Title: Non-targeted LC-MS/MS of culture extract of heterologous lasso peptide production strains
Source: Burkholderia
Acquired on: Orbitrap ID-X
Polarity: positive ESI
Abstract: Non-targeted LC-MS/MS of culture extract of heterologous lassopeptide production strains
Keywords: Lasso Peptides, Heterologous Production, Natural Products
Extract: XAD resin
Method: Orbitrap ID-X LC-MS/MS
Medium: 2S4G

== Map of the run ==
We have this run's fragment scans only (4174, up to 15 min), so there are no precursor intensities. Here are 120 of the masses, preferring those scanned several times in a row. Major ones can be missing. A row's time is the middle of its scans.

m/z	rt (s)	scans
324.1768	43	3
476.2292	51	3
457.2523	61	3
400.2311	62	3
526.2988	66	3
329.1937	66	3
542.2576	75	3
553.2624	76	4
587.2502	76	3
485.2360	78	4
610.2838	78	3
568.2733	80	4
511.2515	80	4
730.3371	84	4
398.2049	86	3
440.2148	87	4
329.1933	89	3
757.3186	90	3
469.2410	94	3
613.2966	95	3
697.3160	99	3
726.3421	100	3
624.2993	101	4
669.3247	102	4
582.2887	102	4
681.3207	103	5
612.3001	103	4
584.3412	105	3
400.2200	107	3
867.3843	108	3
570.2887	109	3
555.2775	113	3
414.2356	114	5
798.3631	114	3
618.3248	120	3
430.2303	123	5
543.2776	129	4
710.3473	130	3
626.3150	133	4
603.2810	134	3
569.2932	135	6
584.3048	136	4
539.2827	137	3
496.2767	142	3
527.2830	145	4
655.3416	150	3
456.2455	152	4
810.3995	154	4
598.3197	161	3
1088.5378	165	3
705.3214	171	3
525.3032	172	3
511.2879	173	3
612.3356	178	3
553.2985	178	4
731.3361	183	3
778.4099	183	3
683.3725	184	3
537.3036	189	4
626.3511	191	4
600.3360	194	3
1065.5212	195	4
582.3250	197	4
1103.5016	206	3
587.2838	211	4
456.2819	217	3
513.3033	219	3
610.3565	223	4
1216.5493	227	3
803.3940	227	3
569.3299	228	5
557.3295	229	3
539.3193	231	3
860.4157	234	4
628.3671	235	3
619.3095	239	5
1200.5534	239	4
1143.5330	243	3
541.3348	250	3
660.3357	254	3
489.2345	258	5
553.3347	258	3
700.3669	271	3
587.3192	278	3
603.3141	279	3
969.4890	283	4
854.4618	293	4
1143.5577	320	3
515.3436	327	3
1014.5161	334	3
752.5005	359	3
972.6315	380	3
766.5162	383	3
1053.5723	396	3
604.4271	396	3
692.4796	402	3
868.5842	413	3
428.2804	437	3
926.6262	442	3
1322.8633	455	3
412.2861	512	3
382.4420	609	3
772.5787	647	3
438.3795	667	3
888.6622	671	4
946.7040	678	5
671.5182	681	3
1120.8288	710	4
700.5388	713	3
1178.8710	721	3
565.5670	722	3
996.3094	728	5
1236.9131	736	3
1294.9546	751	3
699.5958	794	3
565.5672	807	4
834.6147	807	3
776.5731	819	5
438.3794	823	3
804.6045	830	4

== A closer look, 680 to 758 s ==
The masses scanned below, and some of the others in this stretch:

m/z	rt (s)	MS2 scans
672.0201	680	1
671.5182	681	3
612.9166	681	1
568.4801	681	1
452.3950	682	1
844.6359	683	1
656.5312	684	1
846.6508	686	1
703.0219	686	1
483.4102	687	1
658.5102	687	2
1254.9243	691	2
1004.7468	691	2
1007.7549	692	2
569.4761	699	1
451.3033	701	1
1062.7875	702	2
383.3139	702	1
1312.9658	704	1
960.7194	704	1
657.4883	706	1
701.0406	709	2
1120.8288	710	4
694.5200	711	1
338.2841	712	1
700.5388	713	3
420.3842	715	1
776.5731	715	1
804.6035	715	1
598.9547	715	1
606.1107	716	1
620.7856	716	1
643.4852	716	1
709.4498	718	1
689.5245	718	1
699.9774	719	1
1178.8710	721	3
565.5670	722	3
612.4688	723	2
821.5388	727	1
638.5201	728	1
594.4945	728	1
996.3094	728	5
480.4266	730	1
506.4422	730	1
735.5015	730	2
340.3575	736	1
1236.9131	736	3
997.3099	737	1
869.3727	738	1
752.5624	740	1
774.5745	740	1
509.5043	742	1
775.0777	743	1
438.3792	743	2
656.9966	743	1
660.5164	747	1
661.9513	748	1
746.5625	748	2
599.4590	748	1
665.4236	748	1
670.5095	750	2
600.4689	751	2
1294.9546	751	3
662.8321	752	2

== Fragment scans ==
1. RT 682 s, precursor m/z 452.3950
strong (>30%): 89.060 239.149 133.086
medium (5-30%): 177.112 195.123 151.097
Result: Likely CCCCCCCCCCCCCCOCCOCCOCCOCCOCCO or a close isomer (C24H50O6, [M+NH4]+). Confidence 0.75. Likely class: Organooxygen compounds.
Fragment ions:
  151.097: C6H15O4+
  195.123: C8H19O5+
  239.149: C10H23O6+

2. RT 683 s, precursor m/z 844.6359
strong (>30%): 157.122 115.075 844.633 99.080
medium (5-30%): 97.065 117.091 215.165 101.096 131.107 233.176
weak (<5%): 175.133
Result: By mass alone: 157.122 C9H17O2+, 131.107 C7H15O2+, 117.091 C6H13O2+, 115.075 C6H11O2+, 101.096 C6H13O+, 99.080 C6H11O+, 97.065 C6H9O+. Formula: undetermined. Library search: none.

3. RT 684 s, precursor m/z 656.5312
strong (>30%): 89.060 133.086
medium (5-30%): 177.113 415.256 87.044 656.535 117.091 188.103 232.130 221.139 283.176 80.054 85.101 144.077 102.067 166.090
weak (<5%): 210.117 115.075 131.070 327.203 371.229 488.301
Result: Ion C34H74NO10+, likely [M+NH4]+ of C34H70O10; structure open. Confidence 0.78.
Candidates for C34H70O10 [M+NH4]+, with the chance of each:
  CCCCCCCCCCCCCCCCOCCOCCOCCOCCOCCOCCOCCOCCOCCO (35%)
  not listed (65%)
Fragment ions:
  85.101: C6H13+
  87.044: C4H7O2+
  115.075: C6H11O2+
  117.091: C6H13O2+
  283.176: C12H27O7+
  656.535: C34H74NO10+ precursor

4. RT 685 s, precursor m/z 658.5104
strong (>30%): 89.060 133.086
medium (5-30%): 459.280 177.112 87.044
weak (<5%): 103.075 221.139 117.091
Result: Ion C33H72NO11+, likely [M+NH4]+ of C33H68O11; structure open. Confidence 0.78. Likely class: Organooxygen compounds.
Candidates for C33H68O11 [M+NH4]+, with the chance of each:
  C13-Alcohol-10-ethoxylate, CCCCCCCCCCCCCOCCOCCOCCOCCOCCOCCOCCOCCOCCOCCO (23%)
  CCCCCCCCCCCC(C)OCCOCCOCCOCCOCCOCCOCCOCCOCCOCCO (20%)
  CC(C)CCCCCCCCCCOCCOCCOCCOCCOCCOCCOCCOCCOCCOCCO (5%)
  not listed (52%)
Fragment ions:
  87.044: C4H7O2+
  89.060: C4H9O2+
  133.086: C6H13O3+
  177.112: C8H17O4+
  459.280: C20H43O11+

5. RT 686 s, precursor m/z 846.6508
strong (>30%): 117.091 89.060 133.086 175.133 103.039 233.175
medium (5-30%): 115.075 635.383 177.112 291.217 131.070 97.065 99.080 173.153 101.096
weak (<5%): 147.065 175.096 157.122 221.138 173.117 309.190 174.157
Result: Best ion formula, uncertain: C43H92NO14+. Confidence 0.69.
Candidates for C43H88O14 [M+NH4]+, with the chance of each:
  CCCCCCCCCCCCCCCCCOCCOCCOCCOCCOCCOCCOCCOCCOCCOCCOCCOCCOCCO (38%)
  not listed (62%)
Fragment ions:
  89.060: C4H9O2+
  97.065: C6H9O+
  99.080: C6H11O+
  101.096: C6H13O+
  103.039: C4H7O3+
  115.075: C6H11O2+
  117.091: C6H13O2+
  131.070: C6H11O3+
  133.086: C6H13O3+
  147.065: C6H11O4+
  157.122: C9H17O2+
  173.153: C10H21O2+
  175.096: C8H15O4+
  175.133: C9H19O3+
  177.112: C8H17O4+
  221.138: C10H21O5+
  233.175: C12H25O4+
  291.217: C15H31O5+

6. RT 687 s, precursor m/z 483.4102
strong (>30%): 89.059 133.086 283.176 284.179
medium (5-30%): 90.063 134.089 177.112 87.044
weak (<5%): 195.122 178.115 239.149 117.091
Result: Ion C25H56NO7+, likely [M+NH4]+ of C25H52O7; structure open. Confidence 0.81. Likely class: Organooxygen compounds. The selected precursor is its M+1 isotope peak.

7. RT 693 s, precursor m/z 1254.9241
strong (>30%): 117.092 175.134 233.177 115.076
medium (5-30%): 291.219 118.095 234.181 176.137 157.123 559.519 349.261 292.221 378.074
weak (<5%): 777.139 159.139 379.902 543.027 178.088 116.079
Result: Composition C63H132NO22+; not identified further. Confidence 0.95.
Fragment ions:
  115.076: C6H11O2+
  117.092: C6H13O2+
  157.123: C9H17O2+
  159.139: C9H19O2+
  233.177: C15H23NO+•
  291.219: C18H29NO2+•

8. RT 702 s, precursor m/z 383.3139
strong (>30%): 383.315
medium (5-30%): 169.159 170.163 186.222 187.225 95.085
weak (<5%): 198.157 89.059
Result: Composition C21H44NaO4+; not identified further. This ion alone may not settle the call.

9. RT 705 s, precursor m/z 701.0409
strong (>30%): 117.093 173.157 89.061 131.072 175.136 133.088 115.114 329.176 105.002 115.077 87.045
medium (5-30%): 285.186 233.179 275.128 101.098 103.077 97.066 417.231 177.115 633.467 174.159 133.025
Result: Formula: undetermined. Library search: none.

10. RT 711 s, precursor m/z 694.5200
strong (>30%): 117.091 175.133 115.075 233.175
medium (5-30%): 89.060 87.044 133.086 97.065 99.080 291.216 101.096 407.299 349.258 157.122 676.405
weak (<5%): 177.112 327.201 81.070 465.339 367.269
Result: By mass alone: 157.122 C9H17O2+, 133.086 C6H13O3+, 117.091 C6H13O2+, 115.075 C6H11O2+, 101.096 C6H13O+, 99.080 C6H11O+, 97.065 C6H9O+, 89.060 C4H9O2+, 87.044 C4H7O2+. Possible markers: 89.060 (polyethylene glycol unit). Formula: undetermined. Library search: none.

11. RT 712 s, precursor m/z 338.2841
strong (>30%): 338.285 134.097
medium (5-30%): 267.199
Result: Composition C24H36N+; not identified further. Confidence 1.00.
Fragment ions:
  134.097: C9H12N+
  267.199: C19H25N+•
  338.285: C24H36N+ precursor

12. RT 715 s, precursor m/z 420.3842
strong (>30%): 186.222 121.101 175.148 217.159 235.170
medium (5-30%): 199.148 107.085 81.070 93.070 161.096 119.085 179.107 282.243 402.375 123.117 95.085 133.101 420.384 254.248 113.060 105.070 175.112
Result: Composition C27H50NO2+; not identified further. Confidence 0.96.
Fragment ions:
  81.070: C6H9+
  93.070: C7H9+
  95.085: C7H11+
  105.070: C8H9+
  107.085: C8H11+
  113.060: C6H9O2+
  119.085: C9H11+
  121.101: C9H13+
  123.117: C9H15+
  133.101: C10H13+
  161.096: C11H13O+
  175.112: C12H15O+
  175.148: C13H19+
  179.107: C11H15O2+
  186.222: C12H28N+
  199.148: C15H19+
  217.159: C15H21O+
  235.170: C15H23O2+
  254.248: C16H32NO+
  282.243: C17H32NO2+
  402.375: C27H48NO+ (H2O lost)
  420.384: C27H50NO2+ precursor

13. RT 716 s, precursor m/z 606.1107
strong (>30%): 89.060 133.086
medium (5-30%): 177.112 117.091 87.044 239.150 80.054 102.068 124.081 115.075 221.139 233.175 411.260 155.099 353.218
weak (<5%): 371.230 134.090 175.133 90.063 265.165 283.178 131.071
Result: By mass alone: 133.086 C6H13O3+, 117.091 C6H13O2+, 115.075 C6H11O2+, 89.060 C4H9O2+, 87.044 C4H7O2+. Possible markers: 133.086 (polyethylene glycol unit), 89.060 (polyethylene glycol unit). Formula: undetermined. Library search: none.

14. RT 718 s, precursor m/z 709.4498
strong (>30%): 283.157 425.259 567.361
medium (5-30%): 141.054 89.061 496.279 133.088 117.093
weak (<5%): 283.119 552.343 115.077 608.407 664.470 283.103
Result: Best ion formula, uncertain: C34H70KO12+. This ion alone may not settle the call.

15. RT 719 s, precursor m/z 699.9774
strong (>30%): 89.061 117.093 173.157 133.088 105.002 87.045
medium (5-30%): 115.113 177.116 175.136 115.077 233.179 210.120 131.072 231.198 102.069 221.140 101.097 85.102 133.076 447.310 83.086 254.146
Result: By mass alone: 133.076 C8H9N2+, 85.102 C6H13+. Formula: undetermined. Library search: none.

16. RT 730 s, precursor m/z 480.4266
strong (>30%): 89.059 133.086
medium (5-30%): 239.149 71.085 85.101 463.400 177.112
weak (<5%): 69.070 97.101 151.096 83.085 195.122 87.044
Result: Ion C26H58NO6+, likely [M+NH4]+ of C26H54O6; structure open. Confidence 0.98. Likely class: Organooxygen compounds.
Candidates for C26H54O6 [M+NH4]+, with the chance of each:
  2-[2-[2-[2-(2-hexadecoxyethoxy)ethoxy]ethoxy]ethoxy]ethanol, CCCCCCCCCCCCCCCCOCCOCCOCCOCCOCCO (48%)
  not listed (52%)
Fragment ions:
  69.070: C5H9+
  71.085: C5H11+
  85.101: C6H13+
  97.101: C7H13+
  239.149: C10H23O6+
  463.400: C26H55O6+ (NH3 lost)

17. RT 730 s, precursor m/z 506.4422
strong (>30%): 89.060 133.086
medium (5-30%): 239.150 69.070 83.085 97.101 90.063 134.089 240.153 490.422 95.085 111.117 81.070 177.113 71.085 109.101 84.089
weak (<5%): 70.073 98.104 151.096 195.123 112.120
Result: Ion C28H60NO6+, likely [M+NH4]+ of C28H56O6; structure open. Confidence 0.94. Likely class: Organooxygen compounds.
Candidates for C28H56O6 [M+NH4]+, with the chance of each:
  CCCCCCCCC=CCCCCCCCCOCCOCCOCCOCCOCCO (49%)
  not listed (51%)
Fragment ions:
  69.070: C5H9+
  71.085: C5H11+
  81.070: C6H9+
  83.085: C6H11+
  95.085: C7H11+
  97.101: C7H13+
  109.101: C8H13+
  111.117: C8H15+
  239.150: C10H23O6+

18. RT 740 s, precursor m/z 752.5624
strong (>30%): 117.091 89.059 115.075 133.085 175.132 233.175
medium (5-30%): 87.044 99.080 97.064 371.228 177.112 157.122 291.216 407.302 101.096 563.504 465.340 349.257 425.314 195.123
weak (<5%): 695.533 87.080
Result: By mass alone: 89.059 C4H9O2+, 87.044 C4H7O2+. Possible markers: 89.059 (polyethylene glycol unit). Formula: undetermined. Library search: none.

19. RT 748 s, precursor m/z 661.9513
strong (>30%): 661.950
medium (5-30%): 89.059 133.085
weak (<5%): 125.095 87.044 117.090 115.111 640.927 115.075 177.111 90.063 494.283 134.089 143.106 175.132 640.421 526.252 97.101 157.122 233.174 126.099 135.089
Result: By mass alone: 143.106 C8H15O2+, 97.101 C7H13+, 89.059 C4H9O2+, 87.044 C4H7O2+. Possible markers: 89.059 (polyethylene glycol unit). Formula: undetermined. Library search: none.

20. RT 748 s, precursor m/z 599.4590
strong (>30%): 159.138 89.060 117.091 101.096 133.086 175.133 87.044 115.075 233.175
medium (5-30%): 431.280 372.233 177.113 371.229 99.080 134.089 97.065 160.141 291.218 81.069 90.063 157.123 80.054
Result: By mass alone: 159.138 C9H19O2+, 157.123 C9H17O2+, 133.086 C6H13O3+, 117.091 C6H13O2+, 115.075 C6H11O2+, 101.096 C6H13O+, 99.080 C6H11O+, 97.065 C6H9O+, 89.060 C4H9O2+, 87.044 C4H7O2+, 81.069 C6H9+. Possible markers: 133.086 (polyethylene glycol unit), 89.060 (polyethylene glycol unit). Formula: undetermined. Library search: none.

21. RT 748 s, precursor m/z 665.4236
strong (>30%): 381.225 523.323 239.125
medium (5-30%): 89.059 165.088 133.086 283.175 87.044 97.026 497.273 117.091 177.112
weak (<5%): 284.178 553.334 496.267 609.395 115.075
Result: Best ion formula, uncertain: C32H66KO11+. This ion alone may not settle the call.

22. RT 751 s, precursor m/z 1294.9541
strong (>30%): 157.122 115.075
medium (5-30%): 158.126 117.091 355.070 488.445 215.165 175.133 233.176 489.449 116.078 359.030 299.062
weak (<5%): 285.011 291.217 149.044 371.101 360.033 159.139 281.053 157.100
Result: Best ion formula, uncertain: C66H136NO22+. This ion alone may not settle the call. Confidence 0.74.
Fragment ions:
  115.075: C6H11O2+
  117.091: C6H13O2+
  157.122: C9H17O2+
  175.133: C9H19O3+
  215.165: C12H23O3+
  233.176: C12H25O4+
  291.217: C15H31O5+
  299.062: C9H15O11+
  355.070: C18H13NO7+•
  488.445: C32H58NO2+

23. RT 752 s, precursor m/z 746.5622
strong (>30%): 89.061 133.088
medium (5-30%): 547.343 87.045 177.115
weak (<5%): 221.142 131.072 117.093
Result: Best ion formula, uncertain: C37H80NO13+.

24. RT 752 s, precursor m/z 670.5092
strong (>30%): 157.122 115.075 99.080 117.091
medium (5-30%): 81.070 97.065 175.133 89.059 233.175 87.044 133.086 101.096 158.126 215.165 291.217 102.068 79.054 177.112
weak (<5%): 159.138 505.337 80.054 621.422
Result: Best ion formula, uncertain: C34H72NO11+. This ion alone may not settle the call. Confidence 0.80.
Fragment ions:
  79.054: C6H7+
  81.070: C6H9+
  87.044: C4H7O2+
  89.059: C4H9O2+
  97.065: C6H9O+
  99.080: C6H11O+
  101.096: C6H13O+
  115.075: C6H11O2+
  117.091: C6H13O2+
  133.086: C6H13O3+
  157.122: C9H17O2+
  159.138: C9H19O2+
  175.133: C9H19O3+
  177.112: C8H17O4+
  215.165: C12H23O3+
  233.175: C12H25O4+
  291.217: C15H31O5+

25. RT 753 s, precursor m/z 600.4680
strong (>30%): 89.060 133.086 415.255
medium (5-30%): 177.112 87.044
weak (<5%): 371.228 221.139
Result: Likely Polidocanol, CCCCCCCCCCCCOCCOCCOCCOCCOCCOCCOCCOCCOCCO or a close isomer (C30H62O10, [M+NH4]+). Confidence 0.86.
Fragment ions:
  87.044: C4H7O2+
  89.060: C4H9O2+
  133.086: C6H13O3+
  177.112: C8H17O4+
  415.255: C18H39O10+

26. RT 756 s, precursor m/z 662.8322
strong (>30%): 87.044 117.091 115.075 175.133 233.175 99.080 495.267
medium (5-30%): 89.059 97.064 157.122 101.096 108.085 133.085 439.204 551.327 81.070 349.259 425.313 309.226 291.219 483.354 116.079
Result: By mass alone: 89.059 C4H9O2+, 87.044 C4H7O2+, 81.070 C6H9+. Possible markers: 89.059 (polyethylene glycol unit). Formula: undetermined. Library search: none.

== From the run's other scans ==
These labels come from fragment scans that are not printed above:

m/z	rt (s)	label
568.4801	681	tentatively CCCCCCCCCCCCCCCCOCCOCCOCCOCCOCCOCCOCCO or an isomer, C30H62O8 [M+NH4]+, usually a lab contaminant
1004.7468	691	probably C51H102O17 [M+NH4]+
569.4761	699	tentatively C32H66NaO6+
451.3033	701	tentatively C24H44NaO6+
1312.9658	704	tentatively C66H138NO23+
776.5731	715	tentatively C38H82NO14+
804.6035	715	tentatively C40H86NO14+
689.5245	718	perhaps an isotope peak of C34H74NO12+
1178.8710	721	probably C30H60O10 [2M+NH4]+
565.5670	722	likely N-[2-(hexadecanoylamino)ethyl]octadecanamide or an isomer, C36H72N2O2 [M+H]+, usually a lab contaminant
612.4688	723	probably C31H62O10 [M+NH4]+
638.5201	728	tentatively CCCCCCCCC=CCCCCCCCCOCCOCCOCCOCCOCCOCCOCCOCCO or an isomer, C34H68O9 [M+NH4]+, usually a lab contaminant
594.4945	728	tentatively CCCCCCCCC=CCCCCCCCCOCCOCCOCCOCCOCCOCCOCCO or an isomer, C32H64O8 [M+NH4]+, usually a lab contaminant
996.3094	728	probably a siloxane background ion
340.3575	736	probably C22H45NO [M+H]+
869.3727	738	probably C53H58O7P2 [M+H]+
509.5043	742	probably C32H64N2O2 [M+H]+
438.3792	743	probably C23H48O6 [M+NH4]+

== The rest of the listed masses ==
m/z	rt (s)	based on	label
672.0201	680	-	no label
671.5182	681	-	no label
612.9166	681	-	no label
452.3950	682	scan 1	likely CCCCCCCCCCCCCCOCCOCCOCCOCCOCCO or an isomer, C24H50O6 [M+NH4]+, usually a lab contaminant
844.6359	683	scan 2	no label
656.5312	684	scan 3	probably C34H70O10 [M+NH4]+
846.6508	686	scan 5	tentatively C43H92NO14+
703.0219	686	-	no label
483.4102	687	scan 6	perhaps an isotope peak of C25H56NO7+
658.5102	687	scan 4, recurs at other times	probably C33H68O11 [M+NH4]+ (perhaps background, or a peak's tail)
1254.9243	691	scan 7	C63H132NO22+
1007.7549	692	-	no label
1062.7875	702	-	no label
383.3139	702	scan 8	probably C21H44NaO4+
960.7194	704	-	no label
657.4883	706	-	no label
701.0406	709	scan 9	no label
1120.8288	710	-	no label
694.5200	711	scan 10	no label
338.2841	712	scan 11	C24H36N+
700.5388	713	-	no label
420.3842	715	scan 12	C27H50NO2+
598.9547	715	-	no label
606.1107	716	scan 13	no label
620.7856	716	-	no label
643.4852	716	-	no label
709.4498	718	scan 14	tentatively C34H70KO12+
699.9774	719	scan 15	no label
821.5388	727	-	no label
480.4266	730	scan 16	probably C26H54O6 [M+NH4]+
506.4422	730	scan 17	probably C28H56O6 [M+NH4]+
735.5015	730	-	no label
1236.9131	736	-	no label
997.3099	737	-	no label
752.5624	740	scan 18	no label
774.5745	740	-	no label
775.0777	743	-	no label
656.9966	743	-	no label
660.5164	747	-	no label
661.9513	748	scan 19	no label
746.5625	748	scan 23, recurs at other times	tentatively C37H80NO13+ (perhaps background, or a peak's tail)
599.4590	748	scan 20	no label
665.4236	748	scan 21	tentatively C32H66KO11+
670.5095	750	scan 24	tentatively C34H72NO11+
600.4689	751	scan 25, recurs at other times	likely Polidocanol or an isomer, C30H62O10 [M+NH4]+, usually a lab contaminant (perhaps background, or a peak's tail)
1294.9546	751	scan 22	tentatively C66H136NO22+
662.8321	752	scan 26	no label